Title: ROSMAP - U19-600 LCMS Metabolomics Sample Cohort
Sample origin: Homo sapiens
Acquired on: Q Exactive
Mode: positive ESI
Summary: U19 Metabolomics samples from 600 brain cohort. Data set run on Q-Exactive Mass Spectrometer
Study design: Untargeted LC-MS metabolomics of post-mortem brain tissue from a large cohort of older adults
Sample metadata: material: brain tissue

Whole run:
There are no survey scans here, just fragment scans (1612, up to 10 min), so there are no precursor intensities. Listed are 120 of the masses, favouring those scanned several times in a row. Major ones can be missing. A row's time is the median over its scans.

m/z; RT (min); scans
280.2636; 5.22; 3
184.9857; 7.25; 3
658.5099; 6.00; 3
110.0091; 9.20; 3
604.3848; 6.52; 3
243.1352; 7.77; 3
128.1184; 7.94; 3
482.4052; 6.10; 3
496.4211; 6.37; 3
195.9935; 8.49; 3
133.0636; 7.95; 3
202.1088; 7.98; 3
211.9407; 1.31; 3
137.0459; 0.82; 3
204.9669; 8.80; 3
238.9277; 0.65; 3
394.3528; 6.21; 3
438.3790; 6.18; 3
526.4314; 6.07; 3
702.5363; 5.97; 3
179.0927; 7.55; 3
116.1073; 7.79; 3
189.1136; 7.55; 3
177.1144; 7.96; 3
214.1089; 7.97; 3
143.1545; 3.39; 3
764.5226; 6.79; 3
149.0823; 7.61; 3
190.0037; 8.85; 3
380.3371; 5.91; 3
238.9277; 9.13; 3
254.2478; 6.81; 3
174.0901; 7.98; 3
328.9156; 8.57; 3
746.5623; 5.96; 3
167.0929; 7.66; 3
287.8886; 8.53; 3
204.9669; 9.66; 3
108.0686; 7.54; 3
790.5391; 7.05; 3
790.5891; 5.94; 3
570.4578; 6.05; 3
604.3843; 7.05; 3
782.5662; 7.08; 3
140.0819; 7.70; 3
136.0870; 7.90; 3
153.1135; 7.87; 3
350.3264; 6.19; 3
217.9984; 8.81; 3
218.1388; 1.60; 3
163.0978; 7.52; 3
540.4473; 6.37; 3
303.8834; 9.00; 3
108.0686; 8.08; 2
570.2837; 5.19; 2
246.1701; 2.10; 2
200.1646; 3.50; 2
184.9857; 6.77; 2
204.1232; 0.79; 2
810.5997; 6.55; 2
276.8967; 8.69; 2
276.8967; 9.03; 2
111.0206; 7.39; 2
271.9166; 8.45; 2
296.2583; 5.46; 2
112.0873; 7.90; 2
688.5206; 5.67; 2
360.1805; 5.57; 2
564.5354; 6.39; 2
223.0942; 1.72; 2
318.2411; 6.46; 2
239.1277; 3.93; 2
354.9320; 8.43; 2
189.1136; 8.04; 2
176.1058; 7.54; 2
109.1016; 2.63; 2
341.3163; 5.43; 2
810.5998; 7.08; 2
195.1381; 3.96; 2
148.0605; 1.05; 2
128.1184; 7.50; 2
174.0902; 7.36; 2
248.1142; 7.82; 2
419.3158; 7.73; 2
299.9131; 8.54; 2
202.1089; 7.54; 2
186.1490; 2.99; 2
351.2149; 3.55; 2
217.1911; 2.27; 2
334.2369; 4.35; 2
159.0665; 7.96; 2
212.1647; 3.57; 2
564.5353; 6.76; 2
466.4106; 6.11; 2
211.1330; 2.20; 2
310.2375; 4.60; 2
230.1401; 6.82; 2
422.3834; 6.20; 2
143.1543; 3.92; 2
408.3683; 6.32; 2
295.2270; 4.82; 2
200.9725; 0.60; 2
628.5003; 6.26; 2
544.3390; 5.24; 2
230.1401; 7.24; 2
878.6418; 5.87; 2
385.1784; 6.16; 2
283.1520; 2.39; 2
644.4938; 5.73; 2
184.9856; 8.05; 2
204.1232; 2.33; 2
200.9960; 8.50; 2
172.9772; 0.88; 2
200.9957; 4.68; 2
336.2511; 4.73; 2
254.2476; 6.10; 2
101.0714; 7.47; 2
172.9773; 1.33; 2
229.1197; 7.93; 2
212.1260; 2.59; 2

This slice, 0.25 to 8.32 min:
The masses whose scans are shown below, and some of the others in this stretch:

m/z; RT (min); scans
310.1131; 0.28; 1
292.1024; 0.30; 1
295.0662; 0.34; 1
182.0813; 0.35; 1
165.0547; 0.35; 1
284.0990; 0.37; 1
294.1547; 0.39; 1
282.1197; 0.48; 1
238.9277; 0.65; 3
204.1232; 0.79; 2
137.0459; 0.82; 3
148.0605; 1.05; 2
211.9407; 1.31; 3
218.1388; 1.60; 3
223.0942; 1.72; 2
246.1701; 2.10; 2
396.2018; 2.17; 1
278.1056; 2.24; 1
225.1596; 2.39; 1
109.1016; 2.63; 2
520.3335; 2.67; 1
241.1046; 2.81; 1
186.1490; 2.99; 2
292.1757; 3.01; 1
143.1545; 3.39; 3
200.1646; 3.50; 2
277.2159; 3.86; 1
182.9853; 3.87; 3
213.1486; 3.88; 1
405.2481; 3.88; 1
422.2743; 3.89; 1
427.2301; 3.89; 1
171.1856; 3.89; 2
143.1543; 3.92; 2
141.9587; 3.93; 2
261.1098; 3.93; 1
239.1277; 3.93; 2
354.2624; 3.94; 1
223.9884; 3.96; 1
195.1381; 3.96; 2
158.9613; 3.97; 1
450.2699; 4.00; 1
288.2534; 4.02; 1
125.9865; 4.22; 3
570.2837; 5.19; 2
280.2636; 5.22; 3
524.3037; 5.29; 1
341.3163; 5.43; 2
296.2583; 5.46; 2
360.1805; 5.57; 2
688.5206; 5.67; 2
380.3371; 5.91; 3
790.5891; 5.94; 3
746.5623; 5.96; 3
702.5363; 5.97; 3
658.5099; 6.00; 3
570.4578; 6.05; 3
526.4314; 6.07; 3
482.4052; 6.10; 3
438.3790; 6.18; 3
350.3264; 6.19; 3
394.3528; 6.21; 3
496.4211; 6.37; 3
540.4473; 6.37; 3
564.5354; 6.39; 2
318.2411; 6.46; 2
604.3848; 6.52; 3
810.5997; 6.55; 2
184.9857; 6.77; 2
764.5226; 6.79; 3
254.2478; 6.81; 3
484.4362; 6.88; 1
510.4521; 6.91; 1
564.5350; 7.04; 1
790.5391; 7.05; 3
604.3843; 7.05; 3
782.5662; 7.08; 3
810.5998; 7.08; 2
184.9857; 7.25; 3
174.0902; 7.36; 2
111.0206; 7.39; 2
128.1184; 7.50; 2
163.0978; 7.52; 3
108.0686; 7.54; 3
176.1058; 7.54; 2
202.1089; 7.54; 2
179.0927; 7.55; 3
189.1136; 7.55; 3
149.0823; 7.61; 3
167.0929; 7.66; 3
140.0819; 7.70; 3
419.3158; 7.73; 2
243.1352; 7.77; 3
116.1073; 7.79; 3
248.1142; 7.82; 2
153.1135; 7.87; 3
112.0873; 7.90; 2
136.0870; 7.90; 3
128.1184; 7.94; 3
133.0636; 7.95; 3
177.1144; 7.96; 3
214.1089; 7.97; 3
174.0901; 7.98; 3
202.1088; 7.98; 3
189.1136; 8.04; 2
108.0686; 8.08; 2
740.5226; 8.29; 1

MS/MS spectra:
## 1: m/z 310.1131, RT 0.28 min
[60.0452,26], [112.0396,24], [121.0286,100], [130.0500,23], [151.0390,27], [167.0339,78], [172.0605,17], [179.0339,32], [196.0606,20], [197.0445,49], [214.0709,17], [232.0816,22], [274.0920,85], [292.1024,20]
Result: Neutral formula C11H19NO9 ([M+H]+); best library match N-acetylneuraminate, SMILES CC(=O)NC1C(O)CC(O)(C(=O)O)OC1C(O)C(O)CO. The isomer Aceneuramic acid (CC(=O)NC(C(O)CC(=O)C(=O)O)C(O)C(O)C(O)CO) fits about as well. Compound class: Organic oxygen compounds > Organooxygen compounds.
Peak formulas, by exact mass:
- m/z 232.0816 C9H14NO6+ (loss of C2H6O3)
- m/z 214.0709 C9H12NO5+
- m/z 197.0445 C9H9O5+
- m/z 196.0606 C9H10NO4+
- m/z 179.0339 C9H7O4+
- m/z 172.0605 C7H10NO4+
- m/z 167.0339 C8H7O4+
- m/z 151.0390 C8H7O3+
- m/z 130.0500 C5H8NO3+
- m/z 121.0286 C7H5O2+
- m/z 112.0396 C5H6NO2+
- m/z 60.0452 C2H6NO+

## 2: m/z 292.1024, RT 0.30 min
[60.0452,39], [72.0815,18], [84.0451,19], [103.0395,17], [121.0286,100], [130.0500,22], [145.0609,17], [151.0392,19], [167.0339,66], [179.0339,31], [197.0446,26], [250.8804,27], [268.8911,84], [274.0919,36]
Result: Comes out with scan 1, and the two masses fit one molecule, C11H19NO9, as [M+H]+ there and [M+H-H2O]+ here. So this ion is probably C11H18NO8+.
Chance of each structure:
- N-acetylneuraminate, CC(=O)NC1C(O)CC(O)(C(=O)O)OC1C(O)C(O)CO as [M+H-H2O]+: 0.28
- 5-N-Acetyl-2-deoxy-2,3-didehydro-neuraminic acid, CC(=O)NC1C(O)C=C(C(=O)O)OC1C(O)C(O)CO as [M+H]+: 0.24
- CC(=O)NC1C2CC(O)(OC1C(O)C(O)CO)C(=O)O2 as [M+H]+: 0.06
- CC(=O)NC1C=C(C(=O)O)OC(C(O)C(O)CO)C1O as [M+H]+: 0.04
- N-acetyl-2,7-anhydro-alpha-neuraminic acid, CC(=O)NC1C(O)CC2(C(=O)O)OC(C(O)CO)C1O2 as [M+H]+: 0.03
- other: 0.35
Peak formulas, by exact mass:
- m/z 197.0446 C9H9O5+
- m/z 179.0339 C9H7O4+
- m/z 167.0339 C8H7O4+
- m/z 151.0392 C8H7O3+
- m/z 130.0500 C5H8NO3+
- m/z 121.0286 C7H5O2+
- m/z 103.0395 C4H7O3+
- m/z 84.0451 C4H6NO+
- m/z 72.0815 C4H10N+
- m/z 60.0452 C2H6NO+

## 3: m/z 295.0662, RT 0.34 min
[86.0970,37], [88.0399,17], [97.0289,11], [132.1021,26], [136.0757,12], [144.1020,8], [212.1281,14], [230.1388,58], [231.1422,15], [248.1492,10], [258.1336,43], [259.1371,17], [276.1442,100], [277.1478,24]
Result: Low-mass fragments fit 97.0289 C5H5O2+, 88.0399 C3H6NO2+, 86.0970 C5H12N+. No formula scored well. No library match.

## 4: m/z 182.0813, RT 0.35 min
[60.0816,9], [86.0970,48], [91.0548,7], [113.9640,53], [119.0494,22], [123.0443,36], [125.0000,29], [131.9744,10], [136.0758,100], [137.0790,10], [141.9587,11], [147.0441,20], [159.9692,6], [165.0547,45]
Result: [M+H]+ of C9H11NO3, probably Tyrosine, NC(Cc1ccc(O)cc1)C(=O)O. (p = 0.89). Likely class: Carboxylic acids and derivatives.
Chance of each structure for C9H11NO3 [M+H]+:
- Tyrosine, NC(Cc1ccc(O)cc1)C(=O)O: 0.89
- other: 0.11
Peak formulas, by exact mass:
- m/z 165.0547 C9H9O3+ (loss of NH3)
- m/z 147.0441 C9H7O2+ (loss of H2O + NH3)
- m/z 136.0758 C8H10NO+ tyrosine immonium
- m/z 123.0443 C7H7O2+ (loss of C2H5NO)
- m/z 119.0494 C8H7O+ (loss of CH5NO2)
- m/z 91.0548 C7H7+ benzyl/tropylium

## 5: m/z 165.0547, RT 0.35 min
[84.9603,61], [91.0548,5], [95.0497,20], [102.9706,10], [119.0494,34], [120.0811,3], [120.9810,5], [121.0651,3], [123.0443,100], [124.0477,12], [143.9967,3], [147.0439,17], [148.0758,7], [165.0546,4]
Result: Elutes with scan 4, and together they fit one molecule, C9H11NO3, as [M+H]+ there and [M+H-NH3]+ here. That would make the ion C9H9O3+.
Peak formulas, by exact mass:
- m/z 165.0546 precursor
- m/z 147.0439 C9H7O2+ (loss of H2O)
- m/z 123.0443 C7H7O2+ (loss of C2H2O)
- m/z 119.0494 C8H7O+ (loss of CH2O2)
- m/z 95.0497 C6H7O+ (loss of C3H2O2)
- m/z 91.0548 C7H7+ (loss of C2H2O3)

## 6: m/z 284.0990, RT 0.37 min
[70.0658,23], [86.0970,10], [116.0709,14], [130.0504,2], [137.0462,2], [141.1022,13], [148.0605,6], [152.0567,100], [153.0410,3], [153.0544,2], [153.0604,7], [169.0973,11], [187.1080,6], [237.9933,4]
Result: Likely formula C10H13N5O5 ([M+H]+, ion C10H14N5O5+). (p = 0.94). Likely class: Purine nucleosides.
Chance of each structure for C10H13N5O5 [M+H]+:
- Guanosine, Nc1nc2c(ncn2C2OC(CO)C(O)C2O)c(=O)[nH]1: 0.18
- Crotonoside, Nc1nc(O)nc2c1ncn2C1OC(CO)C(O)C1O: 0.04
- other: 0.78
Peak formulas, by exact mass:
- m/z 169.0973 C8H13N2O2+
- m/z 152.0567 C5H6N5O+
- m/z 148.0605 C5H10NO4+
- m/z 141.1022 C7H13N2O+
- m/z 116.0709 C5H10NO2+
- m/z 70.0658 C4H8N+

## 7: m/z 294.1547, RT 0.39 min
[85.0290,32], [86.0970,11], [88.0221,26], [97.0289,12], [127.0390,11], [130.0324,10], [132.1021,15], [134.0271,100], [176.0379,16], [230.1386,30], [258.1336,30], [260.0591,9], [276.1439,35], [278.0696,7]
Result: Best ion formula, uncertain: C12H24NO7+.

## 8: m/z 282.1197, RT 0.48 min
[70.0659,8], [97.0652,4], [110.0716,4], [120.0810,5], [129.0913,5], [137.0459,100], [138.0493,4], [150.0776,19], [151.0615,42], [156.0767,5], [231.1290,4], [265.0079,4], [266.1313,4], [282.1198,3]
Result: C11H16N5O4+ fits the precursor's mass; [M+H]+ of C11H15N5O4. Structure not assigned.
Peak formulas, by exact mass:
- m/z 282.1198 precursor
- m/z 156.0767 C6H10N3O2+
- m/z 151.0615 C6H7N4O+
- m/z 150.0776 C6H8N5+
- m/z 137.0459 C5H5N4O+
- m/z 129.0913 C7H13O2+
- m/z 120.0810 C8H10N+
- m/z 110.0716 C5H8N3+
- m/z 97.0652 C6H9O+
- m/z 70.0659 C4H8N+

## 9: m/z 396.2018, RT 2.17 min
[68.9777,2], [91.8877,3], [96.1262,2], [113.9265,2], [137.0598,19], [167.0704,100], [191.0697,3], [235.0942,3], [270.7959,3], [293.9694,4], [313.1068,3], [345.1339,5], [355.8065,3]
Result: Likely formula C20H26O7 ([M+NH4]+, ion C20H30NO7+). (p = 0.92).
Chance of each structure for C20H26O7 [M+NH4]+:
- 4,7,9,9'-Tetrahydroxy-3,3'-dimethoxy-8-O-4'-neolignan, COc1cc(C(O)C(CO)Oc2ccc(CCCO)cc2OC)ccc1O: 0.08
- CCOC(c1ccc(O)c(OC)c1)C(CO)c1cc(OC)c(O)c(OC)c1: 0.03
- COc1cc(C(OC)C(CO)Oc2ccc(C(C)O)cc2OC)ccc1O (in silico): 0.03
- other: 0.86
Peak formulas, by exact mass:
- m/z 167.0704 C9H11O3+
- m/z 137.0598 C8H9O2+

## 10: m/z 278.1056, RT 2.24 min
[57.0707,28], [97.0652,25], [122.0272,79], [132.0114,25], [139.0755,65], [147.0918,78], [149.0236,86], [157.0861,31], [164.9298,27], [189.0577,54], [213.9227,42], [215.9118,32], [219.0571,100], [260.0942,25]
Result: Likely formula C11H19NO5S ([M+H]+, ion C11H20NO5S+). (p = 0.91). Likely class: Carboxylic acids and derivatives. A better scan would help confirm this.
Peak formulas, by exact mass:
- m/z 189.0577 C8H13O3S+ (loss of C3H7NO2)
- m/z 157.0861 C8H13O3+
- m/z 149.0236 C8H5O3+
- m/z 139.0755 C8H11O2+
- m/z 132.0114 C4H6NO2S+
- m/z 122.0272 C3H8NO2S+
- m/z 97.0652 C6H9O+
- m/z 57.0707 C4H9+

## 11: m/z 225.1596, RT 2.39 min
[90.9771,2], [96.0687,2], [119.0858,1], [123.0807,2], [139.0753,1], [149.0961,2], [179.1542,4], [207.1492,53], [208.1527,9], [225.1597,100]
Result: Likely formula C12H20N2O2 ([M+H]+, ion C12H21N2O2+). (p = 0.95).
Chance of each structure for C12H20N2O2 [M+H]+:
- 8-(1-methylimidazol-2-yl)octanoic acid, Cn1ccnc1CCCCCCCC(=O)O: 0.15
- other: 0.85
Peak formulas, by exact mass:
- m/z 225.1597 precursor
- m/z 207.1492 C12H19N2O+ (loss of H2O)
- m/z 179.1542 C11H19N2+ (loss of CH2O2)

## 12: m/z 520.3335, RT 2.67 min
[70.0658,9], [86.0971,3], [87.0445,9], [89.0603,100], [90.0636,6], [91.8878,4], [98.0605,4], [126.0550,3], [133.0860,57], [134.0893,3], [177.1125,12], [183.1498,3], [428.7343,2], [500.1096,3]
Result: Ion formula C22H50NO12+; adduct and structure open. (p = 0.98). Likely class: Organooxygen compounds.
Peak formulas, by exact mass:
- m/z 177.1125 C8H17O4+
- m/z 133.0860 C6H13O3+
- m/z 89.0603 C4H9O2+
- m/z 87.0445 C4H7O2+

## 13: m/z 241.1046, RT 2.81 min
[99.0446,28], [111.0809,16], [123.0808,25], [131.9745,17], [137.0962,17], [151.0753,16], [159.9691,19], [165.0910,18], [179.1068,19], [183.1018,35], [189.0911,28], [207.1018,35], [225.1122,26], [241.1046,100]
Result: Likely formula C10H18O5 ([M+Na]+, ion C10H18NaO5+). This ion alone may not settle the call. (p = 0.91).
Peak formulas, by exact mass:
- m/z 241.1046 precursor
- m/z 183.1018 C10H15O3+
- m/z 165.0910 C10H13O2+
- m/z 151.0753 C9H11O2+
- m/z 137.0962 C9H13O+
- m/z 123.0808 C8H11O+
- m/z 111.0809 C7H11O+
- m/z 99.0446 C5H7O2+

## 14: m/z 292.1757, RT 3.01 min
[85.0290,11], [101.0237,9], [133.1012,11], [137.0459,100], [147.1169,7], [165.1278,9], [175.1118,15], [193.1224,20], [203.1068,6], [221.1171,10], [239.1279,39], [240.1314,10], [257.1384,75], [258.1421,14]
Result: Best ion formula, uncertain: C13H26NO6+. (p = 0.57).
Peak formulas, by exact mass:
- m/z 257.1384 C13H21O5+ (loss of H2O + NH3)
- m/z 239.1279 C13H19O4+ (loss of 2 H2O + NH3)
- m/z 221.1171 C13H17O3+
- m/z 203.1068 C13H15O2+
- m/z 193.1224 C12H17O2+
- m/z 175.1118 C12H15O+
- m/z 165.1278 C11H17O+
- m/z 147.1169 C11H15+
- m/z 137.0459 C4H9O5+
- m/z 133.1012 C10H13+
- m/z 101.0237 C4H5O3+
- m/z 85.0290 C4H5O2+

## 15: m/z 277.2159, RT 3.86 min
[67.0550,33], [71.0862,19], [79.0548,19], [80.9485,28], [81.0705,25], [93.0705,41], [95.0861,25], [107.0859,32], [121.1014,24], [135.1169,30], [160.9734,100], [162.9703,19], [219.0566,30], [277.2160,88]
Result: Ion formula C18H29O2+; adduct and structure open. (p = 0.97).
Peak formulas, by exact mass:
- m/z 277.2160 precursor
- m/z 135.1169 C10H15+
- m/z 121.1014 C9H13+
- m/z 107.0859 C8H11+
- m/z 95.0861 C7H11+
- m/z 93.0705 C7H9+
- m/z 81.0705 C6H9+
- m/z 79.0548 C6H7+
- m/z 71.0862 C5H11+
- m/z 67.0550 C5H7+

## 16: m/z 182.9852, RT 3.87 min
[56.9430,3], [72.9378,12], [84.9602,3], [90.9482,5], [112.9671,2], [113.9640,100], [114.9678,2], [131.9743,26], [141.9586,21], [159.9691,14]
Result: Likely inorganic or metal-containing ion. (p = 0.80)

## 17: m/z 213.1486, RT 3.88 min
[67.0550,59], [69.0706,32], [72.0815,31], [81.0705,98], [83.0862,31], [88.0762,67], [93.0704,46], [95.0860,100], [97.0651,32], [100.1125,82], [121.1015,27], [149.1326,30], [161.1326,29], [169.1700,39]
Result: Neutral losses: CH2O2 + H2O to 149.1326. Low-mass fragments fit 161.1326 C12H17+, 149.1326 C11H17+, 121.1015 C9H13+, 97.0651 C6H9O+, 95.0860 C7H11+, 93.0704 C7H9+, 83.0862 C6H11+, 81.0705 C6H9+. No formula scored well. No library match.

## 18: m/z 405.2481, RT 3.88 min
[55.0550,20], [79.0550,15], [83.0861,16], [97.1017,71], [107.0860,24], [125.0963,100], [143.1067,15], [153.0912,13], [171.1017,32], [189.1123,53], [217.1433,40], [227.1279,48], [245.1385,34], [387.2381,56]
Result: Best ion formula, uncertain: C20H37O8+.
Peak formulas, by exact mass:
- m/z 387.2381 C20H35O7+ (loss of H2O)
- m/z 245.1385 C12H21O5+
- m/z 227.1279 C12H19O4+
- m/z 217.1433 C11H21O4+
- m/z 189.1123 C9H17O4+
- m/z 171.1017 C9H15O3+
- m/z 153.0912 C9H13O2+
- m/z 143.1067 C8H15O2+
- m/z 125.0963 C8H13O+
- m/z 107.0860 C8H11+
- m/z 97.1017 C7H13+
- m/z 83.0861 C6H11+
- m/z 79.0550 C6H7+
- m/z 55.0550 C4H7+

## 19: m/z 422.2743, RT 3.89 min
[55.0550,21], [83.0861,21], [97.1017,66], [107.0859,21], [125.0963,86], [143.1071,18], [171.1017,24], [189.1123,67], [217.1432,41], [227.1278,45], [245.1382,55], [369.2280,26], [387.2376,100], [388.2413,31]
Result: Ion formula C20H40NO8+; adduct and structure open. (p = 1.00). Likely class: Fatty Acyls.
Peak formulas, by exact mass:
- m/z 369.2280 C20H33O6+ (loss of 2 H2O + NH3)
- m/z 227.1278 C12H19O4+
- m/z 217.1432 C11H21O4+
- m/z 189.1123 C9H17O4+
- m/z 171.1017 C9H15O3+
- m/z 143.1071 C8H15O2+
- m/z 125.0963 C8H13O+
- m/z 107.0859 C8H11+
- m/z 97.1017 C7H13+
- m/z 83.0861 C6H11+
- m/z 55.0550 C4H7+

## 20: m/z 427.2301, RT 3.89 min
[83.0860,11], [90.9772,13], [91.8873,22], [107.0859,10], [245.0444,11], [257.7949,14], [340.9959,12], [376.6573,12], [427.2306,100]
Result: Ion formula C20H36NaO8+; adduct and structure open. A better scan would help confirm this.

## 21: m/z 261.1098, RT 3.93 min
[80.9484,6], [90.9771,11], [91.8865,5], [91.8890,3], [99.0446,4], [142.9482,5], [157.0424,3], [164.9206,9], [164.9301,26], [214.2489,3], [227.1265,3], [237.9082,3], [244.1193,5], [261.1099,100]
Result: Likely inorganic or metal-containing ion. (p = 0.80)

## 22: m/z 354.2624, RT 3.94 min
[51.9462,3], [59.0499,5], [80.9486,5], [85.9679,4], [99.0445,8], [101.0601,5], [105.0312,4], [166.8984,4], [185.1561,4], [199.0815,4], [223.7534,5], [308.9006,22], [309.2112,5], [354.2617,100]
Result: Best ion formula, uncertain: C18H37NNaO4+. This ion alone may not settle the call.

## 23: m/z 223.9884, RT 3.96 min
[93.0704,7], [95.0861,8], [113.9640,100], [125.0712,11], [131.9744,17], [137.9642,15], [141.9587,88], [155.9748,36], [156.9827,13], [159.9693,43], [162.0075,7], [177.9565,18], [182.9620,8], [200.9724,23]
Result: Likely inorganic or metal-containing ion. (p = 0.80)

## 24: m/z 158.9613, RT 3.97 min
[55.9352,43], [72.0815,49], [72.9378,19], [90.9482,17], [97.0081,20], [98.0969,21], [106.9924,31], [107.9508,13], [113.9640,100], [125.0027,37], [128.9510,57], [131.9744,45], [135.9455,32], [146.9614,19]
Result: Likely salt cluster ion. (p = 0.80)

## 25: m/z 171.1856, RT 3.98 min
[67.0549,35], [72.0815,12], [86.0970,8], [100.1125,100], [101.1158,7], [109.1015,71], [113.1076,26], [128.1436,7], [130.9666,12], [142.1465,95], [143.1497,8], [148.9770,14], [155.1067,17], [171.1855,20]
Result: Likely formula C10H22N2 ([M+H]+, ion C10H23N2+). (p = 0.85).
Peak formulas, by exact mass:
- m/z 171.1855 precursor
- m/z 128.1436 C8H18N+ (loss of C2H5N)
- m/z 113.1076 C6H13N2+ (loss of C4H10)
- m/z 100.1125 C6H14N+ (loss of C4H9N)
- m/z 86.0970 C5H12N+ (loss of C5H11N)
- m/z 72.0815 C4H10N+ (loss of C6H13N)
- m/z 67.0549 C5H7+

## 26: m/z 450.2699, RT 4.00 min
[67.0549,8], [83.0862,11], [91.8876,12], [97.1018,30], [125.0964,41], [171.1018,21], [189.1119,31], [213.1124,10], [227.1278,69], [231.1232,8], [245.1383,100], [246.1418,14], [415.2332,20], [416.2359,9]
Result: Best ion formula, uncertain: C21H40NO9+.
Peak formulas, by exact mass:
- m/z 415.2332 C21H35O8+ (loss of H2O + NH3)
- m/z 245.1383 C12H21O5+
- m/z 231.1232 C11H19O5+
- m/z 227.1278 C12H19O4+
- m/z 213.1124 C11H17O4+
- m/z 189.1119 C9H17O4+
- m/z 171.1018 C9H15O3+
- m/z 125.0964 C8H13O+
- m/z 97.1018 C7H13+
- m/z 83.0862 C6H11+
- m/z 67.0549 C5H7+

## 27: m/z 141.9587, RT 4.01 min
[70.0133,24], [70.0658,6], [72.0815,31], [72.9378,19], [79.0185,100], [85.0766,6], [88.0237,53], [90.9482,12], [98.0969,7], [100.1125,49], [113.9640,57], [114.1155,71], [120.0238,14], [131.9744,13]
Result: Probably not a sample metabolite as such: iron adduct ion, FeC3H4NO2+. A better scan would help confirm this. (p = 0.95)

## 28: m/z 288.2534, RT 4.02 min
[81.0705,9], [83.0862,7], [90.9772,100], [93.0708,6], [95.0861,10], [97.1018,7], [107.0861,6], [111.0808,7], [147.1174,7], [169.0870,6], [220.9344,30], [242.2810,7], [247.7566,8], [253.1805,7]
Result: Best ion formula, uncertain: C16H34NO3+. A better scan would help confirm this. Much of the strong signal is not assigned to this ion.

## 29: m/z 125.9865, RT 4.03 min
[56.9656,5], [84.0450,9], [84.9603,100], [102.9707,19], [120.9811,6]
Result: Probably not a sample metabolite as such: calcium adduct ion, CaC3H4NO2+. (p = 0.65)

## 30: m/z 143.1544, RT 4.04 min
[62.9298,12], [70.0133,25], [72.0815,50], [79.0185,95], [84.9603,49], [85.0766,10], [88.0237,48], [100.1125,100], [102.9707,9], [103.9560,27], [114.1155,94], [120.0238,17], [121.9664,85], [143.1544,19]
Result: Likely formula C8H18N2 ([M+H]+, ion C8H19N2+). Much of the strong signal is not assigned to this ion.

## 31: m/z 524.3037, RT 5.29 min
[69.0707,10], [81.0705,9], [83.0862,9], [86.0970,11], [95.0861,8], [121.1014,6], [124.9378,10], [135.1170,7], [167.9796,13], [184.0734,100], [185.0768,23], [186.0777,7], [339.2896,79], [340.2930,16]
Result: Low-mass fragments fit 135.1170 C10H15+, 121.1014 C9H13+, 95.0861 C7H11+, 86.0970 C5H12N+, 83.0862 C6H11+, 81.0705 C6H9+. No formula scored well. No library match.

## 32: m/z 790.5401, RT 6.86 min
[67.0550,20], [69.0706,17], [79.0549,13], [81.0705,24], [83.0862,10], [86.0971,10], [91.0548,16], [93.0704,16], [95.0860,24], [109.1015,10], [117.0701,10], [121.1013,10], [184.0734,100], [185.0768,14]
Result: Ion formula C45H77NO8P+; adduct and structure open. (p = 1.00). Likely class: Glycerophospholipids.
Peak formulas, by exact mass:
- m/z 184.0734 C5H15NO4P+
- m/z 121.1013 C9H13+
- m/z 117.0701 C9H9+
- m/z 109.1015 C8H13+
- m/z 95.0860 C7H11+
- m/z 93.0704 C7H9+
- m/z 91.0548 C7H7+
- m/z 86.0971 C5H12N+
- m/z 83.0862 C6H11+
- m/z 81.0705 C6H9+
- m/z 79.0549 C6H7+
- m/z 69.0706 C5H9+
- m/z 67.0550 C5H7+

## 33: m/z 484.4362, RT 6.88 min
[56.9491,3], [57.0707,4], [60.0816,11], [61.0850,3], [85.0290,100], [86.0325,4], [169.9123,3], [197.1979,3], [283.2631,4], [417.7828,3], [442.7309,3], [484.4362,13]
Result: Ion formula C29H58NO4+; adduct and structure open. (p = 1.00). Likely class: Fatty Acyls.
Peak formulas, by exact mass:
- m/z 484.4362 precursor
- m/z 85.0290 C4H5O2+
- m/z 60.0816 C3H10N+

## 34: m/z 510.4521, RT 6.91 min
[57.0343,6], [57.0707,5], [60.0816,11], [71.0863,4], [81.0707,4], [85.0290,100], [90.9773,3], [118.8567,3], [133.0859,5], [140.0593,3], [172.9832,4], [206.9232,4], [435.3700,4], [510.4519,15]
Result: Ion formula C31H60NO4+; adduct and structure open. (p = 0.98). Likely class: Fatty Acyls.
Peak formulas, by exact mass:
- m/z 510.4519 precursor
- m/z 85.0290 C4H5O2+
- m/z 60.0816 C3H10N+
- m/z 57.0707 C4H9+
- m/z 57.0343 C3H5O+

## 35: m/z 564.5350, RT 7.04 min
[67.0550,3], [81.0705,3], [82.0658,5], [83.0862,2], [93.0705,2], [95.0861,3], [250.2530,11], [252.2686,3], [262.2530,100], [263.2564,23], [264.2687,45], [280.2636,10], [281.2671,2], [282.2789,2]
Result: Cer 36:2;O2, C36H69NO3, [M+H]+; ceramide by its class-specific fragments.
Peak formulas, by exact mass:
- m/z 280.2636 C18H34NO+
- m/z 264.2687 C18H34N+
- m/z 262.2530 C18H32N+
- m/z 250.2530 C17H32N+
- m/z 82.0658 C5H8N+

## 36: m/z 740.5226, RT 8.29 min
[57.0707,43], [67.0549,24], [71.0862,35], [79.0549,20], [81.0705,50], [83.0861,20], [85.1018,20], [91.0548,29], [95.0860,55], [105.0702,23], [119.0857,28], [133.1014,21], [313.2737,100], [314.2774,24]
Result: Ion formula C41H75NO8P+; adduct and structure open. (p = 1.00). Likely class: Glycerophospholipids.
Peak formulas, by exact mass:
- m/z 133.1014 C10H13+
- m/z 119.0857 C9H11+
- m/z 105.0702 C8H9+
- m/z 95.0860 C7H11+
- m/z 91.0548 C7H7+
- m/z 85.1018 C6H13+
- m/z 83.0861 C6H11+
- m/z 81.0705 C6H9+
- m/z 79.0549 C6H7+
- m/z 71.0862 C5H11+
- m/z 67.0549 C5H7+
- m/z 57.0707 C4H9+

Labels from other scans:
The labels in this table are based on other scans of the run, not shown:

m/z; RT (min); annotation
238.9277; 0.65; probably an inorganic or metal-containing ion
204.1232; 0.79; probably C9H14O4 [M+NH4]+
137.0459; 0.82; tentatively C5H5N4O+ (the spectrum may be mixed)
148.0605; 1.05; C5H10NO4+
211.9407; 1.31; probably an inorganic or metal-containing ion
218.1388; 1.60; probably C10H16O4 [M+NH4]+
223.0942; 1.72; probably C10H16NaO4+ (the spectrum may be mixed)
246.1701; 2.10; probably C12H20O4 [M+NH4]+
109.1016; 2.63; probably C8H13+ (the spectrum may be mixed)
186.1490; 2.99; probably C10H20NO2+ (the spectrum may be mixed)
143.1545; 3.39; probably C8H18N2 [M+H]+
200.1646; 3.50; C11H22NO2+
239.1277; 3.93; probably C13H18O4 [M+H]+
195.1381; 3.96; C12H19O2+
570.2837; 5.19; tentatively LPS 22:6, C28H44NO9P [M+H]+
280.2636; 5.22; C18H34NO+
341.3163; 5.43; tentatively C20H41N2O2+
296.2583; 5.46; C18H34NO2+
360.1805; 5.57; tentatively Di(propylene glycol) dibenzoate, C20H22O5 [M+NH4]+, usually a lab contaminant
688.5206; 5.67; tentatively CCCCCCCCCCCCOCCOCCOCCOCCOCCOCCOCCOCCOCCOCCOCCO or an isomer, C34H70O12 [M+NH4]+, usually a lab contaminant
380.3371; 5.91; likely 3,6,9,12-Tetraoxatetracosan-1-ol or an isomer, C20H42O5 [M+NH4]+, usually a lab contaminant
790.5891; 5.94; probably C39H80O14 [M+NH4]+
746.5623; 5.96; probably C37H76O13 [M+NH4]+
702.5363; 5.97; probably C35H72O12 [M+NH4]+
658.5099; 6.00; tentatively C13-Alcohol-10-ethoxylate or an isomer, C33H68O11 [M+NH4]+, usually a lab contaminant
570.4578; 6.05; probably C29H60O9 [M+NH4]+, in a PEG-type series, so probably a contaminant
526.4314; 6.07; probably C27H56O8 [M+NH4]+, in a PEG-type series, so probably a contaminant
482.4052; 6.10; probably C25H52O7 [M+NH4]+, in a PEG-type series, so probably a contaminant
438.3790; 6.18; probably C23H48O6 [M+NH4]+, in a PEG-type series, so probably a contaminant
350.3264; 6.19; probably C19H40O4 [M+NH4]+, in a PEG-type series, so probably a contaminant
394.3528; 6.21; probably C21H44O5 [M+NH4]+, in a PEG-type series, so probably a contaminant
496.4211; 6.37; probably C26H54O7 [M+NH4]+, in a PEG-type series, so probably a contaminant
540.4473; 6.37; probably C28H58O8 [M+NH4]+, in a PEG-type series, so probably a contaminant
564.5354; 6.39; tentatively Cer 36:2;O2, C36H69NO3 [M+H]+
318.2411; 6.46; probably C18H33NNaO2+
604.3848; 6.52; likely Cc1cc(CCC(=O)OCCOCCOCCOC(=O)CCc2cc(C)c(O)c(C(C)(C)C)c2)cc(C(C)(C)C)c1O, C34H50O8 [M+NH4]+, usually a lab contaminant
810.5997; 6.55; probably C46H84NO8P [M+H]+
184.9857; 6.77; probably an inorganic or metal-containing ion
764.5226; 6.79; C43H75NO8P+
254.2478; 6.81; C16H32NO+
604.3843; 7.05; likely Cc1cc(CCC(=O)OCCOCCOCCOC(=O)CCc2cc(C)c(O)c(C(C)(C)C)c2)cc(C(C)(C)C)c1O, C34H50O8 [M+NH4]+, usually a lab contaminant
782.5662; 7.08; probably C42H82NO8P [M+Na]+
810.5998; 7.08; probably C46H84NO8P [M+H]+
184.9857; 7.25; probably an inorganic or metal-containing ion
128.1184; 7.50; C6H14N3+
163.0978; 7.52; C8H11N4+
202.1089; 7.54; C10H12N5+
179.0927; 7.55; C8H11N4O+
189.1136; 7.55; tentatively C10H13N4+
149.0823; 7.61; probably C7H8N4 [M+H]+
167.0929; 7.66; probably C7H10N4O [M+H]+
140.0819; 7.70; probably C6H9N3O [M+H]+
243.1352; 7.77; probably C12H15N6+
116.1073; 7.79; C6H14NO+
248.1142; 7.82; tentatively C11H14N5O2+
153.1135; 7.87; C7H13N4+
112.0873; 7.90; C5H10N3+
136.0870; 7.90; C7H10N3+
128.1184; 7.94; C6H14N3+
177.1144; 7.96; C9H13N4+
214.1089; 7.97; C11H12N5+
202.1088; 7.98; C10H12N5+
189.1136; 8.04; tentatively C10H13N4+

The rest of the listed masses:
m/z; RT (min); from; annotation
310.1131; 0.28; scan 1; putatively N-acetylneuraminate or an isomer, C11H19NO9 [M+H]+
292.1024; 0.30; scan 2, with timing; probably [M+H-H2O]+ of the molecule that gives 310.1131 (putatively N-acetylneuraminate or an isomer)
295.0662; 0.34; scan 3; unknown
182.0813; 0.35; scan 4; likely Tyrosine, C9H11NO3 [M+H]+
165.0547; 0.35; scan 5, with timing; probably [M+H-NH3]+ of the molecule that gives 182.0813 (likely Tyrosine)
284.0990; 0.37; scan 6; probably C10H13N5O5 [M+H]+
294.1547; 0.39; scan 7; tentatively C12H24NO7+
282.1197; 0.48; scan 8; probably C11H15N5O4 [M+H]+
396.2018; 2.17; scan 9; probably C20H26O7 [M+NH4]+
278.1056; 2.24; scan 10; probably C11H19NO5S [M+H]+
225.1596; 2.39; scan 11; probably C12H20N2O2 [M+H]+
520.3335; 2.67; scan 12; C22H50NO12+
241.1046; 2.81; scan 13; probably C10H18O5 [M+Na]+
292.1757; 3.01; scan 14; tentatively C13H26NO6+
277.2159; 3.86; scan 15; C18H29O2+
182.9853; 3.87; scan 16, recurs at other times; probably an inorganic or metal-containing ion (perhaps background, or a peak's tail)
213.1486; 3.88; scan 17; unknown
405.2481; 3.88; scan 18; tentatively C20H37O8+
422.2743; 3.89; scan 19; C20H40NO8+
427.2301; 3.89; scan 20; probably C20H36NaO8+
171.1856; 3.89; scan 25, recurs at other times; probably C10H22N2 [M+H]+ (perhaps background, or a peak's tail)
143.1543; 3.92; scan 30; probably C8H18N2 [M+H]+ (the spectrum may be mixed)
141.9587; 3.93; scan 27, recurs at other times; probably an iron adduct ion (perhaps background, or a peak's tail)
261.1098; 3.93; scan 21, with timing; probably [M+Na]+ of the molecule that gives 239.1277 (C13H18O4)
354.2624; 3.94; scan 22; tentatively C18H37NNaO4+
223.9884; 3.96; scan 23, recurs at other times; probably an inorganic or metal-containing ion (perhaps background, or a peak's tail)
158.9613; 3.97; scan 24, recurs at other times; probably a salt cluster ion (perhaps background, or a peak's tail)
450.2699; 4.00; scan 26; tentatively C21H40NO9+
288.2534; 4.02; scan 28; tentatively C16H34NO3+ (the spectrum may be mixed)
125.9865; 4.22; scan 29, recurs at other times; probably a calcium adduct ion (perhaps background, or a peak's tail)
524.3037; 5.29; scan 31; unknown
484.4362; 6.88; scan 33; C29H58NO4+
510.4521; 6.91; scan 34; C31H60NO4+
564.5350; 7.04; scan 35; Cer 36:2;O2, C36H69NO3 [M+H]+
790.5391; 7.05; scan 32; C45H77NO8P+
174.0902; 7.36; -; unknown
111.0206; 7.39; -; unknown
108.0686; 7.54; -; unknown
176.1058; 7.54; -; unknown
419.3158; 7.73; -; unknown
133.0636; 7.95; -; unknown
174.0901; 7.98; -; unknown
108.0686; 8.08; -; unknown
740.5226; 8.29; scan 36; C41H75NO8P+

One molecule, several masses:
- At 0.28 min, 2 masses probably come from one molecule, putatively N-acetylneuraminate or an isomer (C11H19NO9): 310.1131 [M+H]+ and 292.1024 [M+H-H2O]+.
- At 0.35 min, 2 masses probably come from one molecule, likely Tyrosine (C9H11NO3): 182.0813 [M+H]+ and 165.0547 [M+H-NH3]+.
- At 3.93 min, 2 masses probably come from one molecule, C13H18O4: 239.1277 [M+H]+ and 261.1098 [M+Na]+.